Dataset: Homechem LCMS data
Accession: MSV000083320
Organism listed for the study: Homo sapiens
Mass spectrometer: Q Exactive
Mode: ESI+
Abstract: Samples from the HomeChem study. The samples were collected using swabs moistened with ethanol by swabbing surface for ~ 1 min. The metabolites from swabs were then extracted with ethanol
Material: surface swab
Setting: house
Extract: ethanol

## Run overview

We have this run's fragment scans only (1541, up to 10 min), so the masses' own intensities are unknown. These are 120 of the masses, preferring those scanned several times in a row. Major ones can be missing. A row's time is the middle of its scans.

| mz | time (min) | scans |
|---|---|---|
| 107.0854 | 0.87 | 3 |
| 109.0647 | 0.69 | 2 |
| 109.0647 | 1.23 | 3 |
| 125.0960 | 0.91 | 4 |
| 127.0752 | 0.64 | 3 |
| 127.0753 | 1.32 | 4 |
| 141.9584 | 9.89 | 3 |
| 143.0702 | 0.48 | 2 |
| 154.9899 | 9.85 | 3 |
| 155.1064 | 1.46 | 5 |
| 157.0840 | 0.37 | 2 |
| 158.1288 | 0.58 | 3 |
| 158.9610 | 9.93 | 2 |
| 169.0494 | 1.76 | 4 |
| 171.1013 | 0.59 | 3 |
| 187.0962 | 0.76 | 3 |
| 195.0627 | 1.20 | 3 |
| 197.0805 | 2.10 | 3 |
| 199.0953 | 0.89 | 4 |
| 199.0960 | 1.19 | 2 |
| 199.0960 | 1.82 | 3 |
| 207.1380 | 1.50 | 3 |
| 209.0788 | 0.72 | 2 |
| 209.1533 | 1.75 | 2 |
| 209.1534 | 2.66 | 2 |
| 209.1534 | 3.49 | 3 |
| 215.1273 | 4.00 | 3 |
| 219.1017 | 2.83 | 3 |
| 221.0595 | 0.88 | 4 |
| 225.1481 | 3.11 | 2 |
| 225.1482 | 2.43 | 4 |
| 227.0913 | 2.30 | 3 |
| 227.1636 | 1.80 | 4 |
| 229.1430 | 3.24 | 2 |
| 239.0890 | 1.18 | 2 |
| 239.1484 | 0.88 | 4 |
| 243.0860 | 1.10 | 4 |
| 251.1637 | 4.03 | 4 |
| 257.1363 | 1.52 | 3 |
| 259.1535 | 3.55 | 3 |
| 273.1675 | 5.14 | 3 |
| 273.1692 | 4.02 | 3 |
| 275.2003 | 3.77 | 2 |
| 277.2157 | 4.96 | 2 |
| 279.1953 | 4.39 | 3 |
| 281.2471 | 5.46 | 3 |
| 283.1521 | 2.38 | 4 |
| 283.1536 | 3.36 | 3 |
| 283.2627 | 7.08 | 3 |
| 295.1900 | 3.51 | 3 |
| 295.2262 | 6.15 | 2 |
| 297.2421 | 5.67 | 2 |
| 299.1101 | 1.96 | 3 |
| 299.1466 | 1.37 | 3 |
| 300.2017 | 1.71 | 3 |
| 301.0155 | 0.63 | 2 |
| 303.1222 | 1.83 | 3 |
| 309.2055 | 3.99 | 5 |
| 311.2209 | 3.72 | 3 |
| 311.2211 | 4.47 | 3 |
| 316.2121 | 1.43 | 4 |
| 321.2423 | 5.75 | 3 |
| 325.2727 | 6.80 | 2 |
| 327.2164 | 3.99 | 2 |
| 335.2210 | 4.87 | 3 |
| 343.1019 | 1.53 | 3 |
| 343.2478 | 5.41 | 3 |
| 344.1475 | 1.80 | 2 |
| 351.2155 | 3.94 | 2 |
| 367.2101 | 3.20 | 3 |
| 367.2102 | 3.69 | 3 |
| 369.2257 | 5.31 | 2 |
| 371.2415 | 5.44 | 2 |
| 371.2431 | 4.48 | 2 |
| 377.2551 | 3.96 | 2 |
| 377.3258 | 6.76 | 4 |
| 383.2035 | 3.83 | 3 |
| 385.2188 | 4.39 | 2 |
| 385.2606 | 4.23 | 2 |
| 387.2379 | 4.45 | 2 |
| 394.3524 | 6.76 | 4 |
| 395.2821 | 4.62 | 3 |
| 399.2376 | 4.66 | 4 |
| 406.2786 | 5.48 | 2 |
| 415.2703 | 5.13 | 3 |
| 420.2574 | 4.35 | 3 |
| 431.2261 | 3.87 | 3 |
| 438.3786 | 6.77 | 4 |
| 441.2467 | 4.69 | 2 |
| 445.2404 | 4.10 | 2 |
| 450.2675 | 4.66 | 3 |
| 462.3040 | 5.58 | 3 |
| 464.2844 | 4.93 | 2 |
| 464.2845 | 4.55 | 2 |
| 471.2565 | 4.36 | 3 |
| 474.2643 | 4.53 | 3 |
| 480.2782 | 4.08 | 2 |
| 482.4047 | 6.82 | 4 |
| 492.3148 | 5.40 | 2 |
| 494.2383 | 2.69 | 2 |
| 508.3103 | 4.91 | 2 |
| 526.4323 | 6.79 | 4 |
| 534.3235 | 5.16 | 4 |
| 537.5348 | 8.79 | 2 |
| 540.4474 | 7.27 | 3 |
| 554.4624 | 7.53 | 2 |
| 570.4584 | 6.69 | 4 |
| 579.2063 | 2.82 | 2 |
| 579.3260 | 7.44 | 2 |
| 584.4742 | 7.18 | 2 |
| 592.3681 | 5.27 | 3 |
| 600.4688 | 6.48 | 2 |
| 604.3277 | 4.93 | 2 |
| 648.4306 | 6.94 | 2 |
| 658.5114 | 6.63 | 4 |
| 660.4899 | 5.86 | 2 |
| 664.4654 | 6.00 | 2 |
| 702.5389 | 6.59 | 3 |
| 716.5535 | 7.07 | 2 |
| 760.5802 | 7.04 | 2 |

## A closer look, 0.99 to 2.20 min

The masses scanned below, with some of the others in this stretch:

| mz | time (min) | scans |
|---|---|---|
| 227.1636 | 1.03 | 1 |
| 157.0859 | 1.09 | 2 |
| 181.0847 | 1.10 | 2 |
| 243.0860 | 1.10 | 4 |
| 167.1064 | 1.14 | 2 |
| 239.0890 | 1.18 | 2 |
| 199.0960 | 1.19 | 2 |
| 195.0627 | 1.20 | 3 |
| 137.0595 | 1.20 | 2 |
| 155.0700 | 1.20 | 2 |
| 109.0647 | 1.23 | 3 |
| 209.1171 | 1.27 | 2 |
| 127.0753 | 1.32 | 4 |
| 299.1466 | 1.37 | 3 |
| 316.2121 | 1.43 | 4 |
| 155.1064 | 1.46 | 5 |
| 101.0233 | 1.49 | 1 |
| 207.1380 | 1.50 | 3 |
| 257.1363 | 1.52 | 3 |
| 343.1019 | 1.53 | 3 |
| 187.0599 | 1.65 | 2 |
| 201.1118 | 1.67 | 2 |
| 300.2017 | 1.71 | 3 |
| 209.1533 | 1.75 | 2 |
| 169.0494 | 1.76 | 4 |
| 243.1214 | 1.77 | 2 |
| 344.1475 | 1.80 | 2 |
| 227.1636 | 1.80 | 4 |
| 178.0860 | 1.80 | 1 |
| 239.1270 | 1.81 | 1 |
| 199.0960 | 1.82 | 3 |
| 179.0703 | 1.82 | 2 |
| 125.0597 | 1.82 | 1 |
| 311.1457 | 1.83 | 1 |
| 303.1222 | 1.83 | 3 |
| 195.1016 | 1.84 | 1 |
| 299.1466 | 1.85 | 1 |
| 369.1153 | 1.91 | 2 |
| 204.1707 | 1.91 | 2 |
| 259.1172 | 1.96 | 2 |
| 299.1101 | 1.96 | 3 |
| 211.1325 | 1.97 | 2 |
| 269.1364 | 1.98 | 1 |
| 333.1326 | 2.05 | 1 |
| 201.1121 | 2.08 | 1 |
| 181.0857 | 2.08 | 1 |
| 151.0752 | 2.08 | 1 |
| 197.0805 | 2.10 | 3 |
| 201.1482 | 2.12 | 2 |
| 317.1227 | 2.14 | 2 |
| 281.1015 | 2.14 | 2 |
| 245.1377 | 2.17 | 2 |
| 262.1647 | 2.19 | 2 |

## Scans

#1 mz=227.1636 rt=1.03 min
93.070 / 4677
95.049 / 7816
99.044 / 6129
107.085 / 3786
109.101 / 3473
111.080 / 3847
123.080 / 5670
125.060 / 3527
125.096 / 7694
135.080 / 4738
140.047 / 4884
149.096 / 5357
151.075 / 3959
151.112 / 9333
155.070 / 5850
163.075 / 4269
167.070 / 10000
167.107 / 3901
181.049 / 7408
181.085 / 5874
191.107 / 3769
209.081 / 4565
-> Ion C13H23O3+, likely [M+H]+ of C13H22O3; structure open. (p = 0.93).
Assigned peaks:
  167.107 = C10H15O2+
  155.070 = C8H11O3+
  151.112 = C10H15O+
  149.096 = C10H13O+
  125.060 = C7H9O2+
  111.080 = C7H11O+
  109.101 = C8H13+
  107.085 = C8H11+
  99.044 = C5H7O2+
  95.049 = C6H7O+
  93.070 = C7H9+

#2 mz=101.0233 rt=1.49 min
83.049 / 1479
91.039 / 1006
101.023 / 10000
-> Ion formula probably C4H5O3+. A better scan would help confirm this.

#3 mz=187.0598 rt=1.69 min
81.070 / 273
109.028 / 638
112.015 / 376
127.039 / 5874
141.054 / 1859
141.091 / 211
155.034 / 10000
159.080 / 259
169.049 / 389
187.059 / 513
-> Ion C8H11O5+, likely [M+H]+ of C8H10O5; structure open. (p = 0.98).
Assigned peaks:
  187.059 = C8H11O5+ precursor
  155.034 = C7H7O4+
  141.054 = C7H9O3+
  127.039 = C6H7O3+
  109.028 = C6H5O2+
Chance of each structure for C8H10O5 [M+H]+:
  5,6-dimethoxybenzene-1,2,4-triol, COc1c(O)cc(O)c(O)c1OC, p=8%
  3,6-dimethoxybenzene-1,2,4-triol, COc1cc(O)c(OC)c(O)c1O (in silico), p=7%
  2,4-dimethoxybenzene-1,3,5-triol, COc1c(O)cc(O)c(OC)c1O, p=4%
  4R-Talactone B, COC(=O)CC1=C(O)C(=O)OC1C, p=4%
  none of these, p=77%

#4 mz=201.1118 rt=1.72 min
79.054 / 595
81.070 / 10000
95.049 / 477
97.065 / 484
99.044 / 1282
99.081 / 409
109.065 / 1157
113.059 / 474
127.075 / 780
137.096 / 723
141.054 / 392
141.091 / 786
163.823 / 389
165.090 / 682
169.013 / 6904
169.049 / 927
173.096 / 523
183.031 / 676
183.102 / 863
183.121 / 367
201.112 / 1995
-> Composition C10H17O4+; not identified further. (p = 0.99).
Assigned peaks:
  201.112 = C10H17O4+ precursor
  183.102 = C10H15O3+
  165.090 = C10H13O2+
  141.091 = C8H13O2+
  137.096 = C9H13O+
  127.075 = C7H11O2+
  113.059 = C6H9O2+
  109.065 = C7H9O+
  99.081 = C6H11O+
  99.044 = C5H7O2+
  97.065 = C6H9O+
  95.049 = C6H7O+
  81.070 = C6H9+
  79.054 = C6H7+

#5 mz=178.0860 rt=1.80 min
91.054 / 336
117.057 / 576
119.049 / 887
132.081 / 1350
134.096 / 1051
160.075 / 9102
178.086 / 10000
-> Ion C10H12NO2+, likely [M+H]+ of C10H11NO2; structure open. (p = 0.90).
Assigned peaks:
  178.086 = C10H12NO2+ precursor
  160.075 = C10H10NO+
  134.096 = C9H12N+
  132.081 = C9H10N+
  119.049 = C8H7O+
Chance of each structure for C10H11NO2 [M+H]+:
  CN1CC23CC1C=CC2=CC(=O)O3, p=7%
  3-(methylaminomethyl)-3H-2-benzofuran-1-one, CNCC1OC(=O)c2ccccc21, p=6%
  none of these, p=87%

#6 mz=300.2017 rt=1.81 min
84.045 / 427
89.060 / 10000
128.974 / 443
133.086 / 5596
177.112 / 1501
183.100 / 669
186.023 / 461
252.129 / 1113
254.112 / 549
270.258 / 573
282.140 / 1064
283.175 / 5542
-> [M+NH4]+ of C12H26O7: Hexaethylene glycol, OCCOCCOCCOCCOCCOCCO. (p = 0.92). Likely class: Organooxygen compounds.
Assigned peaks:
  283.175 = C12H27O7+
  183.100 = C10H15O3+
  133.086 = C6H13O3+ (piece *CCOCCOCCO)
  89.060 = C4H9O2+ (piece *CCOCCO)
Chance of each structure for C12H26O7 [M+NH4]+:
  Hexaethylene glycol, OCCOCCOCCOCCOCCOCCO, p=92%
  none of these, p=8%

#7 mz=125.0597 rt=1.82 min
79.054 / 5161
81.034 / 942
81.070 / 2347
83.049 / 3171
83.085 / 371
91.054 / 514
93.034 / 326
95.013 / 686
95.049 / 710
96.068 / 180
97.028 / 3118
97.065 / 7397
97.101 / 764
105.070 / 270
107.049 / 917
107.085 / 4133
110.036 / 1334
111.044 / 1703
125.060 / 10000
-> Ion C7H9O2+, likely [M+H]+ of C7H8O2; structure open. (p = 0.95).
Assigned peaks:
  125.060 = C7H9O2+ precursor
  111.044 = C6H7O2+
  110.036 = C6H6O2+•
  107.049 = C7H7O+
  97.065 = C6H9O+
  97.028 = C5H5O2+
  95.049 = C6H7O+
  95.013 = C5H3O2+
  93.034 = C6H5O+
  83.049 = C5H7O+
  81.070 = C6H9+
  81.034 = C5H5O+
  79.054 = C6H7+
Chance of each structure for C7H8O2 [M+H]+:
  Guaiacol, COc1ccccc1O, p=12%
  3-methoxyphenol, COc1cccc(O)c1, p=6%
  4-Methoxyphenol, COc1ccc(O)cc1, p=6%
  Methylhydroquinone, Cc1cc(O)ccc1O, p=5%
  none of these, p=71%

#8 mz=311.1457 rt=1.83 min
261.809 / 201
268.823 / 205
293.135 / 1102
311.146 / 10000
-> Composition C14H24NaO6+; not identified further. (p = 0.91).
Assigned peaks:
  311.146 = C14H24NaO6+ precursor
  293.135 = C14H22NaO5+

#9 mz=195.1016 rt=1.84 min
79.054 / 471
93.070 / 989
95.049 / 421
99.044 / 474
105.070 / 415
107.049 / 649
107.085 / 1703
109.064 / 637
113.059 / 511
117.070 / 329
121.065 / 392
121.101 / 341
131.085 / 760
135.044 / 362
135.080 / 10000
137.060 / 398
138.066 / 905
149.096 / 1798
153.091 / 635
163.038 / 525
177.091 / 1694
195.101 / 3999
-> Composition C11H15O3+; not identified further. (p = 1.00).
Assigned peaks:
  195.101 = C11H15O3+ precursor
  177.091 = C11H13O2+
  153.091 = C9H13O2+
  149.096 = C10H13O+
  131.085 = C10H11+
  113.059 = C6H9O2+
  109.064 = C7H9O+
  107.085 = C8H11+
  107.049 = C7H7O+
  105.070 = C8H9+
  99.044 = C5H7O2+
  95.049 = C6H7O+
  93.070 = C7H9+
  79.054 = C6H7+

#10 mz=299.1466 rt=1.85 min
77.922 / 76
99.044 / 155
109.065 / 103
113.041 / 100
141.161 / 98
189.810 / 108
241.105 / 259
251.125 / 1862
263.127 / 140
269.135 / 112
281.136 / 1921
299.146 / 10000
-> Ion C13H24NaO6+, likely [M+Na]+ of C13H24O6; structure open. (p = 0.95).
Assigned peaks:
  299.146 = C13H24NaO6+ precursor
  281.136 = C13H22NaO5+
  269.135 = C12H22NaO5+
  251.125 = C12H20NaO4+
  241.105 = C10H18NaO5+
  109.065 = C7H9O+
  99.044 = C5H7O2+

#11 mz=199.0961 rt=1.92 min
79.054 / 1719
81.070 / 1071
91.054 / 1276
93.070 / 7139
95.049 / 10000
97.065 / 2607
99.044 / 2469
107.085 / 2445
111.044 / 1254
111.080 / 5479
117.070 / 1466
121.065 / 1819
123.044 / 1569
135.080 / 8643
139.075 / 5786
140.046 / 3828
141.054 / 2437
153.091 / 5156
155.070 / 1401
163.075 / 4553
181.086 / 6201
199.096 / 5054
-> Ion C10H15O4+, likely [M+H]+ of C10H14O4; structure open. (p = 0.85).
Assigned peaks:
  199.096 = C10H15O4+ precursor
  181.086 = C10H13O3+
  163.075 = C10H11O2+
  155.070 = C8H11O3+
  153.091 = C9H13O2+
  141.054 = C7H9O3+
  140.046 = C7H8O3+•
  139.075 = C8H11O2+
  123.044 = C7H7O2+
  121.065 = C8H9O+
  117.070 = C9H9+
  111.080 = C7H11O+
  111.044 = C6H7O2+
  107.085 = C8H11+
  99.044 = C5H7O2+
  97.065 = C6H9O+
  95.049 = C6H7O+
  93.070 = C7H9+
  91.054 = C7H7+
  81.070 = C6H9+
  79.054 = C6H7+

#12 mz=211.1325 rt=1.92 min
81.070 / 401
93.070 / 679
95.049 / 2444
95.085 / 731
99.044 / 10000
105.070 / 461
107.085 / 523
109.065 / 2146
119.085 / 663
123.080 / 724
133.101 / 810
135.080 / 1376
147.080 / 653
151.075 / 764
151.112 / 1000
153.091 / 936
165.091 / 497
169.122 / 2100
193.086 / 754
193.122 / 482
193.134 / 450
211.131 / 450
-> Composition C12H19O3+; not identified further. (p = 1.00).
Assigned peaks:
  211.131 = C12H19O3+ precursor
  193.122 = C12H17O2+
  169.122 = C10H17O2+
  165.091 = C10H13O2+
  153.091 = C9H13O2+
  151.112 = C10H15O+
  151.075 = C9H11O2+
  147.080 = C10H11O+
  133.101 = C10H13+
  119.085 = C9H11+
  109.065 = C7H9O+
  107.085 = C8H11+
  105.070 = C8H9+
  99.044 = C5H7O2+
  95.085 = C7H11+
  95.049 = C6H7O+
  93.070 = C7H9+
  81.070 = C6H9+

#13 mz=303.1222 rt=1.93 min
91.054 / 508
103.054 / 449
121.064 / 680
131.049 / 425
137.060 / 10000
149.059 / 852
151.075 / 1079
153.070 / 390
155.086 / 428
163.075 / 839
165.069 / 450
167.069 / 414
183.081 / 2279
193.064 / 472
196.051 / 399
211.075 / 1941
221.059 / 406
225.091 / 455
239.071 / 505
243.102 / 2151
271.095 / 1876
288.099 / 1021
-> Composition C17H19O5+; not identified further. (p = 1.00).
Assigned peaks:
  288.099 = C16H16O5+•
  271.095 = C16H15O4+
  243.102 = C15H15O3+
  225.091 = C15H13O2+
  221.059 = C15H9O2+
  211.075 = C14H11O2+
  193.064 = C14H9O+
  183.081 = C13H11O+
  167.069 = C9H11O3+
  165.069 = C13H9+
  163.075 = C10H11O2+
  155.086 = C12H11+
  151.075 = C9H11O2+
  149.059 = C9H9O2+
  137.060 = C8H9O2+
  131.049 = C9H7O+
  121.064 = C8H9O+
  103.054 = C8H7+
  91.054 = C7H7+

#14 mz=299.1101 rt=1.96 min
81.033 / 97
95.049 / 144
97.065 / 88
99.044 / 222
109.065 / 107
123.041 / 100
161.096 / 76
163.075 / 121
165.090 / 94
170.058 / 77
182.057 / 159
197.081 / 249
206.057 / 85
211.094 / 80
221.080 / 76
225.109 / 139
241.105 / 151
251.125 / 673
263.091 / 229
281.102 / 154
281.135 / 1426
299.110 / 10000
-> By mass alone: 109.065 C7H9O+, 99.044 C5H7O2+, 97.065 C6H9O+, 81.033 C5H5O+.

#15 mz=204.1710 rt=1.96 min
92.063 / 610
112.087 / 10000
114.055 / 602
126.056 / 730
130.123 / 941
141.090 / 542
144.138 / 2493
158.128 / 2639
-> Ion formula probably C9H22N3O2+. A better scan would help confirm this. (p = 0.63).
Assigned peaks:
  158.128 = C7H16N3O+
  144.138 = C8H18NO+
  130.123 = C7H16NO+
  112.087 = C5H10N3+
Chance of each structure for C9H21N3O2 [M+H]+:
  2-(4,4-diethoxybutyl)guanidine, CCOC(CCCN=C(N)N)OCC, p=23%
  none of these, p=77%

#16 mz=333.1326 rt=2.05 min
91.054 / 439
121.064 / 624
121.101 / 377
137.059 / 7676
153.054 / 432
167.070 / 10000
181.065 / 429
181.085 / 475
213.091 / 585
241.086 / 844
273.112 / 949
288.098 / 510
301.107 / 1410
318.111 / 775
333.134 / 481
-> Composition C18H21O6+; not identified further. (p = 1.00).
Assigned peaks:
  333.134 = C18H21O6+ precursor
  301.107 = C17H17O5+
  273.112 = C16H17O4+
  241.086 = C15H13O3+
  213.091 = C14H13O2+
  181.085 = C10H13O3+
  181.065 = C13H9O+
  167.070 = C9H11O3+
  153.054 = C8H9O3+
  137.059 = C8H9O2+
  121.064 = C8H9O+
  91.054 = C7H7+

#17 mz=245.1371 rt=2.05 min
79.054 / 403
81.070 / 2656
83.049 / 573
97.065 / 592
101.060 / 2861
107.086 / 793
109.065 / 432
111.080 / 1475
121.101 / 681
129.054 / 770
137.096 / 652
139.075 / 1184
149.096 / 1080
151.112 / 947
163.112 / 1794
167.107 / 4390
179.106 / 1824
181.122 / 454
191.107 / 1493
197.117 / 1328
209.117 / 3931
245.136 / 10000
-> Precursor loses 2 H2O to 209.117, CH2O2 + H2O to 181.122. Ranked ion formulas (unconfirmed): C12H21O5+, score 0.88. Top candidate: [M+H]+ of C12H20O5. If C12H21O5+: fragment formulas: 209.117 C12H17O3+, 197.117 C11H17O3+, 191.107 C12H15O2+, 181.122 C11H17O2+, 179.106 C11H15O2+, 167.107 C10H15O2+, 163.112 C11H15O+, 151.112 C10H15O+, 149.096 C10H13O+, 139.075 C8H11O2+, 137.096 C9H13O+, 129.054 C6H9O3+, 121.101 C9H13+, 111.080 C7H11O+, 109.065 C7H9O+, 107.086 C8H11+, 101.060 C5H9O2+, 97.065 C6H9O+, 83.049 C5H7O+, 81.070 C6H9+, 79.054 C6H7+. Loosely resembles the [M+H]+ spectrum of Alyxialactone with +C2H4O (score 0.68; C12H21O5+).

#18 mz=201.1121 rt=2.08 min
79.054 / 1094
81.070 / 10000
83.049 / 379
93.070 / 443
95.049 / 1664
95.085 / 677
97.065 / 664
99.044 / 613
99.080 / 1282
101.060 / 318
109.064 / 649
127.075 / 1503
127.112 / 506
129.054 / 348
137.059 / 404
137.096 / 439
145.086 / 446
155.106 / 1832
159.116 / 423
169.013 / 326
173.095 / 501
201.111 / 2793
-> Composition C10H17O4+; not identified further. (p = 1.00).
Assigned peaks:
  201.111 = C10H17O4+ precursor
  155.106 = C9H15O2+
  145.086 = C7H13O3+
  137.096 = C9H13O+
  137.059 = C8H9O2+
  127.112 = C8H15O+
  127.075 = C7H11O2+
  109.064 = C7H9O+
  99.080 = C6H11O+
  99.044 = C5H7O2+
  97.065 = C6H9O+
  95.085 = C7H11+
  95.049 = C6H7O+
  93.070 = C7H9+
  81.070 = C6H9+
  79.054 = C6H7+

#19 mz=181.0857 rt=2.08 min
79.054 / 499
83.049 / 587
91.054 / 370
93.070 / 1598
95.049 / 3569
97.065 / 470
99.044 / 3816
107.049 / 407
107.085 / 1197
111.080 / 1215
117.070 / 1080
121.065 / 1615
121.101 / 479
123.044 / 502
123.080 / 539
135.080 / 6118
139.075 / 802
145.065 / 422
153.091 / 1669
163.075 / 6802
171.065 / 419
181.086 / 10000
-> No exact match. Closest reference: 3,4-dihydroxyphenylglycol, OCC(O)c1ccc(O)c(O)c1 ([M+H-H2O]+ 153.0546), shifted by +28.0313 (+C2H4). Ion formula C10H13O3+. The formula is firmer than the structure.
Assigned peaks:
  181.086 = C10H13O3+ precursor
  163.075 = C10H11O2+
  153.091 = C9H13O2+
  139.075 = C8H11O2+
  123.044 = C7H7O2+
  121.065 = C8H9O+
  111.080 = C7H11O+
  107.085 = C8H11+
  107.049 = C7H7O+
  97.065 = C6H9O+
  95.049 = C6H7O+
  93.070 = C7H9+
  83.049 = C5H7O+
  79.054 = C6H7+

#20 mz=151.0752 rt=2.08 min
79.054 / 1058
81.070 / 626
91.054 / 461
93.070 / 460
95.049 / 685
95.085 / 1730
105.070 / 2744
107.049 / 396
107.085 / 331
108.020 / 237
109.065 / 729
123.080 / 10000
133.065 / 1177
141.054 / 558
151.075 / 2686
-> Composition C9H11O2+; not identified further. May be an in-source fragment. (p = 1.00).
Assigned peaks:
  151.075 = C9H11O2+ precursor
  133.065 = C9H9O+
  109.065 = C7H9O+
  105.070 = C8H9+
  95.085 = C7H11+
  95.049 = C6H7O+
  93.070 = C7H9+
  91.054 = C7H7+
  81.070 = C6H9+
  79.054 = C6H7+

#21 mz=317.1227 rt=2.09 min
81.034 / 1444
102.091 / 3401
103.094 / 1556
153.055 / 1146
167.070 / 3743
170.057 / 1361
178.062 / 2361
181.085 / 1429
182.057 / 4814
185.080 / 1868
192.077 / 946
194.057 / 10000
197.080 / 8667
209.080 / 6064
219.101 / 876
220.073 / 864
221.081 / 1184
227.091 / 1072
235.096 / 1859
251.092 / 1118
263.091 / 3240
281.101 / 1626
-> Ion C14H21O8+, likely [M+H]+ of C14H20O8; structure open. (p = 0.97).
Assigned peaks:
  281.101 = C14H17O6+
  263.091 = C14H15O5+
  251.092 = C13H15O5+
  235.096 = C13H15O4+
  227.091 = C11H15O5+
  221.081 = C12H13O4+
  219.101 = C13H15O3+
  209.080 = C11H13O4+
  197.080 = C10H13O4+
  194.057 = C10H10O4+•
  185.080 = C9H13O4+
  182.057 = C9H10O4+•
  181.085 = C10H13O3+
  178.062 = C10H10O3+•
  170.057 = C8H10O4+•
  167.070 = C9H11O3+
  153.055 = C8H9O3+
  81.034 = C5H5O+

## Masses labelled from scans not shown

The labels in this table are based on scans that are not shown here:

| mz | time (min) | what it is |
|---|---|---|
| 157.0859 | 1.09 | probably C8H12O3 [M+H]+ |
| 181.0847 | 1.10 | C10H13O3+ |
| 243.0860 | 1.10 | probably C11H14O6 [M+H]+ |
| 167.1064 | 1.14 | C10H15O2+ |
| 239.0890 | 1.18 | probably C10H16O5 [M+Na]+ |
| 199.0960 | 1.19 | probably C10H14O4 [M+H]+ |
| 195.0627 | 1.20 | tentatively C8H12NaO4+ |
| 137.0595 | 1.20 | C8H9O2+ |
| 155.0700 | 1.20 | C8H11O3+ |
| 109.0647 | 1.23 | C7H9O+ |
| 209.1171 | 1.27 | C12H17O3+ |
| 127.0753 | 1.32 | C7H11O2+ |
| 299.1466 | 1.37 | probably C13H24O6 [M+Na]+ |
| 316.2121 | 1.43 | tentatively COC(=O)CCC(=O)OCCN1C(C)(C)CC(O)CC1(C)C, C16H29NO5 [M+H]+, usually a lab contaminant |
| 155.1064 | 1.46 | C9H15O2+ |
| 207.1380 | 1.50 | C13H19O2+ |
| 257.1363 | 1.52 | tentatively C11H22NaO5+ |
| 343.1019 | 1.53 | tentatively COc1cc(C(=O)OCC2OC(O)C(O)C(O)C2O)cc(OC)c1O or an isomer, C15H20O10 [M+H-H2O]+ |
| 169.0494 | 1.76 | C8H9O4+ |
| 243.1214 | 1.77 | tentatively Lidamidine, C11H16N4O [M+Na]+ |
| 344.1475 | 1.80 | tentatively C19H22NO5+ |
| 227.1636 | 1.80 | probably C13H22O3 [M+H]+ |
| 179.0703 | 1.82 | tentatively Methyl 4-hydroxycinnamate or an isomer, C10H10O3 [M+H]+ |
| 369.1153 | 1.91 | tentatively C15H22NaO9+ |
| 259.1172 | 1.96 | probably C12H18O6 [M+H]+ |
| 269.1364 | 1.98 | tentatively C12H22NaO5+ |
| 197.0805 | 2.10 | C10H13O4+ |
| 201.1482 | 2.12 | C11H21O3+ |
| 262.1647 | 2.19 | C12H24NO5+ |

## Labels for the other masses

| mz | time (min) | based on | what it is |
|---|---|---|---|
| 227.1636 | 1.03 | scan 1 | probably C13H22O3 [M+H]+ |
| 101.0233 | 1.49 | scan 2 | tentatively C4H5O3+ |
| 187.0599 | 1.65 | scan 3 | probably C8H10O5 [M+H]+ |
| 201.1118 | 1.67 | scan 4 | C10H17O4+ |
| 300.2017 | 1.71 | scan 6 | Hexaethylene glycol, C12H26O7 [M+NH4]+, usually a lab contaminant |
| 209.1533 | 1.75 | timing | probably [M+H-H2O]+ of the molecule that gives 227.1636 (C13H22O3) |
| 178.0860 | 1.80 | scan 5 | probably C10H11NO2 [M+H]+ |
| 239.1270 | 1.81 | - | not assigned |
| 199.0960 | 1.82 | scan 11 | probably C10H14O4 [M+H]+ |
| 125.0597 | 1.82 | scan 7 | probably C7H8O2 [M+H]+ |
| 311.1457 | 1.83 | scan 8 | C14H24NaO6+ |
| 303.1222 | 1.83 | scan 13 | C17H19O5+ |
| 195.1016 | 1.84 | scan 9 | C11H15O3+ |
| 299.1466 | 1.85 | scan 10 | probably C13H24O6 [M+Na]+ |
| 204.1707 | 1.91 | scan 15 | tentatively C9H22N3O2+ |
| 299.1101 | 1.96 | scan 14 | not assigned |
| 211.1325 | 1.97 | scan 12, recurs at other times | C12H19O3+ (perhaps background, or a peak's tail) |
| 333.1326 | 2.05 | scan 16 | C18H21O6+ |
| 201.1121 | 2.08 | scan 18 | C10H17O4+ |
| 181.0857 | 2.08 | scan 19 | C10H13O3+ |
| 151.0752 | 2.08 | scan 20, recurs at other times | C9H11O2+ (perhaps background, or a peak's tail) |
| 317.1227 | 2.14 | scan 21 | probably C14H20O8 [M+H]+ |
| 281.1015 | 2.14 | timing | probably [M+H-2H2O]+ of the molecule that gives 317.1227 (C14H20O8) |
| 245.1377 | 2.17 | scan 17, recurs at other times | not assigned (perhaps background, or a peak's tail) |

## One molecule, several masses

- At 1.80 min, 2 masses probably come from one molecule, C13H22O3: 227.1636 [M+H]+ and 209.1533 [M+H-H2O]+.
- At 2.14 min, 2 masses probably come from one molecule, C14H20O8: 317.1227 [M+H]+ and 281.1015 [M+H-2H2O]+.